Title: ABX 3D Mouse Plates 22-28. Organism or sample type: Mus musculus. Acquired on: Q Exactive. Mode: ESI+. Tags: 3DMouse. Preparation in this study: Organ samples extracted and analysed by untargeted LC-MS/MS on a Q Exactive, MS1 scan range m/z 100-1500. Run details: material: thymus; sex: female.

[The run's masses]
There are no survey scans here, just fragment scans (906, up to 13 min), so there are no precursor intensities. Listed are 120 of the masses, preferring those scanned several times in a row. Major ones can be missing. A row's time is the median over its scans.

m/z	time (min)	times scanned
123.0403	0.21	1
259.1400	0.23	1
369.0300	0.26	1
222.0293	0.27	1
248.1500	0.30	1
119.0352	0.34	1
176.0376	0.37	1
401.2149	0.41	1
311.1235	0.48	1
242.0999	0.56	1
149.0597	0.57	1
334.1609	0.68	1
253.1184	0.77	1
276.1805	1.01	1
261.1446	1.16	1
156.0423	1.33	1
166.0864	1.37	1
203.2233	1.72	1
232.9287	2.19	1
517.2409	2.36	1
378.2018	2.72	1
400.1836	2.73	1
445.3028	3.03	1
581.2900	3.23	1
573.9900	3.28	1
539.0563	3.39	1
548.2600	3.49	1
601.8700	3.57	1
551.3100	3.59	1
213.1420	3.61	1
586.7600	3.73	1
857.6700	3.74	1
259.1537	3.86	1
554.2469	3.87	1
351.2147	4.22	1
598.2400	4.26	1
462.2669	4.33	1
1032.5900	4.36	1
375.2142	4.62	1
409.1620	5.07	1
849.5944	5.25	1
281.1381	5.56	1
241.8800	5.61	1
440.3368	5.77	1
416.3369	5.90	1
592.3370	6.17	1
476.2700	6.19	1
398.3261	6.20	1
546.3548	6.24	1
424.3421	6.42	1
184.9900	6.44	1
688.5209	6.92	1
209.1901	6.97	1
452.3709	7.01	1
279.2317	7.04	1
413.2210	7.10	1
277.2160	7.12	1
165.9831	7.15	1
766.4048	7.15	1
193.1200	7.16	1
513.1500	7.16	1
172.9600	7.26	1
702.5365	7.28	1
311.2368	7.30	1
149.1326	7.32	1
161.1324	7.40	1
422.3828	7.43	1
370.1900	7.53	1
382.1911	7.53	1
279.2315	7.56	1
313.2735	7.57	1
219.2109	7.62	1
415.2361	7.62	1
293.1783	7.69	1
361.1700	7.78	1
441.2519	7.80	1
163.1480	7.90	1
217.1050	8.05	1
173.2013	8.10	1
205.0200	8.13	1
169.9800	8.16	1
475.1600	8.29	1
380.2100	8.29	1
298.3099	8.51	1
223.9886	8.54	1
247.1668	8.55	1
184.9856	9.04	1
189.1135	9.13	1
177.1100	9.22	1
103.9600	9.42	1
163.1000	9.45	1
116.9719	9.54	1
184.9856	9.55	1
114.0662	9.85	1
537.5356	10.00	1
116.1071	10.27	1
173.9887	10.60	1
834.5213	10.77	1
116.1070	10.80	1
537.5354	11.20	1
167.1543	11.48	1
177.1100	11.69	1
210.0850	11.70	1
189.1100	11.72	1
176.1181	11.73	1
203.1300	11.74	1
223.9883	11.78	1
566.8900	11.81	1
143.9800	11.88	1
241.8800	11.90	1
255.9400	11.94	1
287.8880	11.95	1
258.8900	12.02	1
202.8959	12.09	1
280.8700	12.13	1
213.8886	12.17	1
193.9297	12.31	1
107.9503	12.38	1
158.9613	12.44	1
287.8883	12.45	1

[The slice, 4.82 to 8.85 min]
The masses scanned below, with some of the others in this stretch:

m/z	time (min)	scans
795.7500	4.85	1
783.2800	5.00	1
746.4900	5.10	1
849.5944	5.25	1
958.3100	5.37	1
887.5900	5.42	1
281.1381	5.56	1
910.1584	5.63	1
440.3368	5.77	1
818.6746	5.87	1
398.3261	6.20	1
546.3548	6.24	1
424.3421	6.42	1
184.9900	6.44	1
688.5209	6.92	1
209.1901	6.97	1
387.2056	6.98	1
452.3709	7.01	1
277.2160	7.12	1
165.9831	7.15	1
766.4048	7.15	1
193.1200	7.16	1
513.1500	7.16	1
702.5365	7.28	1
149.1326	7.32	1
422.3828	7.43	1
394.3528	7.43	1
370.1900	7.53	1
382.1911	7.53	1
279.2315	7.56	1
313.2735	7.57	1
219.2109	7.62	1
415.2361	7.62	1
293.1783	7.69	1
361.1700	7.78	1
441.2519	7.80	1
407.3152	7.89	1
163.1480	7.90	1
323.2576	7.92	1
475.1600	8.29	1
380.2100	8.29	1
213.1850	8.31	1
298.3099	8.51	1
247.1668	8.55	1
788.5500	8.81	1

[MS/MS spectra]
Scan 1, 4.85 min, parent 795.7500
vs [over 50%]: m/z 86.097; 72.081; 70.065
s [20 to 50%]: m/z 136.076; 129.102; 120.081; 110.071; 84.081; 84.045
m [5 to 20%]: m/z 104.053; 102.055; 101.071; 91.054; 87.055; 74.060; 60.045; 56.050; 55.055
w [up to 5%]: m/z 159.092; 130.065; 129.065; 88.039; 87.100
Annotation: Fragments with one fitting formula: 120.081 C8H10N+, 86.097 C5H12N+, 84.081 C5H10N+, 72.081 C4H10N+, 70.065 C4H8N+. Commonly read as 120.081 (phenylalanine immonium), 86.097 (leucine or isoleucine immonium), 84.081 (lysine or pipecolate immonium), though other structures fit. No formula scored well. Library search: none.

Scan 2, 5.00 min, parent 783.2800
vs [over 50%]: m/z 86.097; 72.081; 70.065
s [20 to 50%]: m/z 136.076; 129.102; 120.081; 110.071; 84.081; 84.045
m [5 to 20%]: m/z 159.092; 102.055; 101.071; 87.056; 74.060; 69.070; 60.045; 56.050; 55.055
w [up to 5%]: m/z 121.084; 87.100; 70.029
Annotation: Fragments with one fitting formula: 86.097 C5H12N+, 84.081 C5H10N+, 84.045 C4H6NO+, 72.081 C4H10N+, 70.065 C4H8N+. Commonly read as 86.097 (leucine or isoleucine immonium), 84.081 (lysine or pipecolate immonium), 84.045 (glutamate or glutamine fragment), though other structures fit. No formula scored well. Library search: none.

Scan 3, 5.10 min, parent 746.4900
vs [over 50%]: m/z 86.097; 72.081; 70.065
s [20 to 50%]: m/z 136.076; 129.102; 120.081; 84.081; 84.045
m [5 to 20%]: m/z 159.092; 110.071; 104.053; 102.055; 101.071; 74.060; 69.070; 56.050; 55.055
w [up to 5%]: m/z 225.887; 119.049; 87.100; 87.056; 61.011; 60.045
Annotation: Fragments with one fitting formula: 120.081 C8H10N+, 86.097 C5H12N+, 84.081 C5H10N+, 72.081 C4H10N+, 70.065 C4H8N+. Commonly read as 120.081 (phenylalanine immonium), 86.097 (leucine or isoleucine immonium), 84.081 (lysine or pipecolate immonium), though other structures fit. No formula scored well. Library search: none.

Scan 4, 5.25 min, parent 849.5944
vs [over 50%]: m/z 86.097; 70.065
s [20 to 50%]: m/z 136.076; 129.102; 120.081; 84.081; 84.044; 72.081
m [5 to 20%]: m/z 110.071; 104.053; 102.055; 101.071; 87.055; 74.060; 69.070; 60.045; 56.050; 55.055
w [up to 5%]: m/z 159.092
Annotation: Fragments with one fitting formula: 120.081 C8H10N+, 86.097 C5H12N+, 84.081 C5H10N+, 72.081 C4H10N+, 70.065 C4H8N+. Commonly read as 120.081 (phenylalanine immonium), 86.097 (leucine or isoleucine immonium), 84.081 (lysine or pipecolate immonium), though other structures fit. No formula scored well. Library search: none.

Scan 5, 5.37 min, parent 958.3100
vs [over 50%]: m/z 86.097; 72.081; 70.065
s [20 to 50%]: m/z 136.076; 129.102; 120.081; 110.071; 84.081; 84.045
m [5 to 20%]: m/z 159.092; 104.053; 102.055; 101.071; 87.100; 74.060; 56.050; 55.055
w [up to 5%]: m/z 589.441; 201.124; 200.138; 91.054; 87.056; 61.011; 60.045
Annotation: Fragments with one fitting formula: 136.076 C8H10NO+, 120.081 C8H10N+, 86.097 C5H12N+, 72.081 C4H10N+, 70.065 C4H8N+. Commonly read as 136.076 (tyrosine immonium), 120.081 (phenylalanine immonium), 86.097 (leucine or isoleucine immonium), though other structures fit. No formula scored well. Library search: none.

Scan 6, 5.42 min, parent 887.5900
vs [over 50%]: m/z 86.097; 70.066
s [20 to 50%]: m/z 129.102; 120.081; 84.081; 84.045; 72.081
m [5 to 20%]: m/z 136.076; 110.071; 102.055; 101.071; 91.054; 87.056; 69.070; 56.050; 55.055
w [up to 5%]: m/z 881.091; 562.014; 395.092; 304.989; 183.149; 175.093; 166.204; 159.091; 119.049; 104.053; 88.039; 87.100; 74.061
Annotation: Fragments with one fitting formula: 120.081 C8H10N+, 86.097 C5H12N+, 84.081 C5H10N+, 72.081 C4H10N+, 70.066 C4H8N+. Commonly read as 120.081 (phenylalanine immonium), 86.097 (leucine or isoleucine immonium), 84.081 (lysine or pipecolate immonium), though other structures fit. No formula scored well. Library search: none.

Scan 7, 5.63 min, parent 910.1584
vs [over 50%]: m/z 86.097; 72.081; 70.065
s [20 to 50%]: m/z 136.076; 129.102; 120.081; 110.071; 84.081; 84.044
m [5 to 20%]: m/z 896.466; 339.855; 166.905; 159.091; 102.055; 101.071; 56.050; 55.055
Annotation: Fragments with one fitting formula: 120.081 C8H10N+, 86.097 C5H12N+, 84.044 C4H6NO+, 72.081 C4H10N+, 70.065 C4H8N+. Commonly read as 120.081 (phenylalanine immonium), 86.097 (leucine or isoleucine immonium), 84.044 (glutamate or glutamine fragment), though other structures fit. No formula scored well. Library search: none.

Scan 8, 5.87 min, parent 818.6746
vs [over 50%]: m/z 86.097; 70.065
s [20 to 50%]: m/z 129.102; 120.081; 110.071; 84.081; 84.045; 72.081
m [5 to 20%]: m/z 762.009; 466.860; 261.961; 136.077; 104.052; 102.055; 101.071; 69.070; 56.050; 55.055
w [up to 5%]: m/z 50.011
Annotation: Fragments with one fitting formula: 129.102 C6H13N2O+, 86.097 C5H12N+, 84.081 C5H10N+, 72.081 C4H10N+, 70.065 C4H8N+. Commonly read as 86.097 (leucine or isoleucine immonium), 84.081 (lysine or pipecolate immonium), 70.065 (proline immonium), though other structures fit. No formula scored well. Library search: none.

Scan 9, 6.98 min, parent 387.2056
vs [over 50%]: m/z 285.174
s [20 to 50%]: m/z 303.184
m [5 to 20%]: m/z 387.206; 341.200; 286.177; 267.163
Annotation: Losses from the precursor: CH2O2 to 341.200. Tentative formulas, best first: C17H31N4O4S+, score 0.53. Top candidate: [M+H]+ of C17H30N4O4S. If C17H31N4O4S+: fragments: 341.200 C16H29N4O2S+, 303.184 C13H27N4O2S+, 285.174 C13H25N4OS+. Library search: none.

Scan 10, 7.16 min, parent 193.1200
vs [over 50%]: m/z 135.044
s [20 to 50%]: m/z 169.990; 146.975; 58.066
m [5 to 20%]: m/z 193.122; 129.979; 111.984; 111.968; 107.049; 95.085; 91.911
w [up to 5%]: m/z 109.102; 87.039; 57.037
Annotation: Fragments with one fitting formula: 95.085 C7H11+, 58.066 C3H8N+. No formula scored well. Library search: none.

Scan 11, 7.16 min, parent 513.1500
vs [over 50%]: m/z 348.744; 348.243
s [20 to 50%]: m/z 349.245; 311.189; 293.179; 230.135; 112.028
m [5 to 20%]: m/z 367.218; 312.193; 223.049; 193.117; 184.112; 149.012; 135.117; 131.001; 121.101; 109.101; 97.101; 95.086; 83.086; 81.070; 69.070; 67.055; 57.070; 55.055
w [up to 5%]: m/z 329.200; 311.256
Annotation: Fragments with one fitting formula: 95.086 C7H11+, 83.086 C6H11+, 81.070 C6H9+, 69.070 C5H9+, 67.055 C5H7+. No formula scored well. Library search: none.

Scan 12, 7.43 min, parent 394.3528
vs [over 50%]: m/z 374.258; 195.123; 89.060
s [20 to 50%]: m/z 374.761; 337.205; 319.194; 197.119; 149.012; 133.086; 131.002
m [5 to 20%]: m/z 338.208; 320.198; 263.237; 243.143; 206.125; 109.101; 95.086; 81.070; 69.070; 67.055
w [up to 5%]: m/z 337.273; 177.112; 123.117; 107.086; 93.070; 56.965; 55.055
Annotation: Composition C21H48NO5+; not identified further. A better scan would help confirm this. Much of the strong signal is not assigned to this ion.

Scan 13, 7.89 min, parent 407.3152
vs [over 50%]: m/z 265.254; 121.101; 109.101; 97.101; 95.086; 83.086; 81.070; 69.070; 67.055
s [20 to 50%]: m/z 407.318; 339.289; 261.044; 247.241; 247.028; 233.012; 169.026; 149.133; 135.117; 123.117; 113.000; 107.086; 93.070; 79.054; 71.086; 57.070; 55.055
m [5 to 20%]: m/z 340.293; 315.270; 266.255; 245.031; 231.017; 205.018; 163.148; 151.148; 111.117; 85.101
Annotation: Best ion formula, uncertain: C25H43O4+. (p = 0.60)

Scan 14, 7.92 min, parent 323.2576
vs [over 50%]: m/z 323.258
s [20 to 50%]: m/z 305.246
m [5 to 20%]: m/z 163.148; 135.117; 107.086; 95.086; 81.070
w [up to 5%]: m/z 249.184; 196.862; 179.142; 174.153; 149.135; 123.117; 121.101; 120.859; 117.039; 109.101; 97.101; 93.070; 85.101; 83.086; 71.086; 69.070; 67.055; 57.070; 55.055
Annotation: Losses from the precursor: H2O to 305.246. C20H35O3+; most likely C20H34O3 as [M+H]+. No structure assigned. (p = 0.84). Likely class: Hydroxy acids and derivatives.
Ranked candidates for C20H34O3 [M+H]+:
- CCCc1oc(CCCCCCCCCCC(=O)O)c(C)c1C, p=0.19
- CCCCCc1oc(CCCCCCCCC(=O)O)c(C)c1C, p=0.10
- not listed, p=0.71

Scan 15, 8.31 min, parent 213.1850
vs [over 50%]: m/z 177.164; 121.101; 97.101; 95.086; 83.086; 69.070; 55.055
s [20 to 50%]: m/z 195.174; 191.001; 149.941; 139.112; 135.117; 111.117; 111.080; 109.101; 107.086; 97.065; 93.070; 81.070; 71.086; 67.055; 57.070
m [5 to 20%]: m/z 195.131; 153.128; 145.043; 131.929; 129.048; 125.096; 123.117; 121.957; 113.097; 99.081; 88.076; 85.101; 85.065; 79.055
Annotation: Composition C13H25O2+; not identified further. (p = 1.00).
Ranked candidates:
- 13-Hydroxytridecanoic acid, O=C(O)CCCCCCCCCCCCO as [M+H-H2O]+, p=0.04
- delta-Tridecalactone, CCCCCCCCC1CCCC(=O)O1 as [M+H]+, p=0.04
- 8-hydroxytridecanoic acid, CCCCCC(O)CCCCCCC(=O)O as [M+H-H2O]+, p=0.03
- not listed, p=0.89

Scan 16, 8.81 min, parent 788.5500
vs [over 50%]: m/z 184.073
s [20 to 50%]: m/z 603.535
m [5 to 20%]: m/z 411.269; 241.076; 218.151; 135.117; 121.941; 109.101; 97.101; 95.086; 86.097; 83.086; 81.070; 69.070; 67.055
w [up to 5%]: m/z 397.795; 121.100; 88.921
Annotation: Fragments with one fitting formula: 97.101 C7H13+, 95.086 C7H11+, 86.097 C5H12N+, 83.086 C6H11+, 69.070 C5H9+. No formula scored well. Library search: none.

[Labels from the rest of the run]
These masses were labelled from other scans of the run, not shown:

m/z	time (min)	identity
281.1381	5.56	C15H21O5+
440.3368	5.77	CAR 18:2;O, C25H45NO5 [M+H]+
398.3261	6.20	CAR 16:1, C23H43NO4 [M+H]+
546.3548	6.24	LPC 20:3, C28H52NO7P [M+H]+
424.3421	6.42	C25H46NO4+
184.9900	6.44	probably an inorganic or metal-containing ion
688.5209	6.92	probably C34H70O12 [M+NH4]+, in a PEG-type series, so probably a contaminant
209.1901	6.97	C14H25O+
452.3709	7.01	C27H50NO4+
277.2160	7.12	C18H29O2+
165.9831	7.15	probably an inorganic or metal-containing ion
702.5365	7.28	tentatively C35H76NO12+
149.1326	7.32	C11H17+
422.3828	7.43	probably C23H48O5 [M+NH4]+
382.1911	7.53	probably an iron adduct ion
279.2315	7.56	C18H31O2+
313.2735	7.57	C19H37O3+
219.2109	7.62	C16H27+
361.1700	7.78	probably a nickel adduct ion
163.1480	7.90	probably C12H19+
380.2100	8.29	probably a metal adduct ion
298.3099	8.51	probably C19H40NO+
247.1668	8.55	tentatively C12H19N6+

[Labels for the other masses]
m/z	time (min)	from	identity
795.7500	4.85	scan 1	unlabelled
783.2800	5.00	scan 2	unlabelled
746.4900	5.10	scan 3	unlabelled
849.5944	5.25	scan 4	unlabelled
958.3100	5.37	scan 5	unlabelled
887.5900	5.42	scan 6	unlabelled
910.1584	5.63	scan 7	unlabelled
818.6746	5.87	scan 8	unlabelled
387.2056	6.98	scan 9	unlabelled
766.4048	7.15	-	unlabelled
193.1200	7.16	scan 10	unlabelled
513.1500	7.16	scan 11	unlabelled
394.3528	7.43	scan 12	probably C21H48NO5+ (the spectrum may be mixed), in a PEG-type series, so probably a contaminant
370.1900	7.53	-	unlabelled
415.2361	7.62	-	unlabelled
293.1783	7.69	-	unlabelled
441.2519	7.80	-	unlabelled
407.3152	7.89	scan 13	tentatively C25H43O4+
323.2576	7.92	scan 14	probably C20H34O3 [M+H]+
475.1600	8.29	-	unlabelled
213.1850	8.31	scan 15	C13H25O2+
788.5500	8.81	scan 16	unlabelled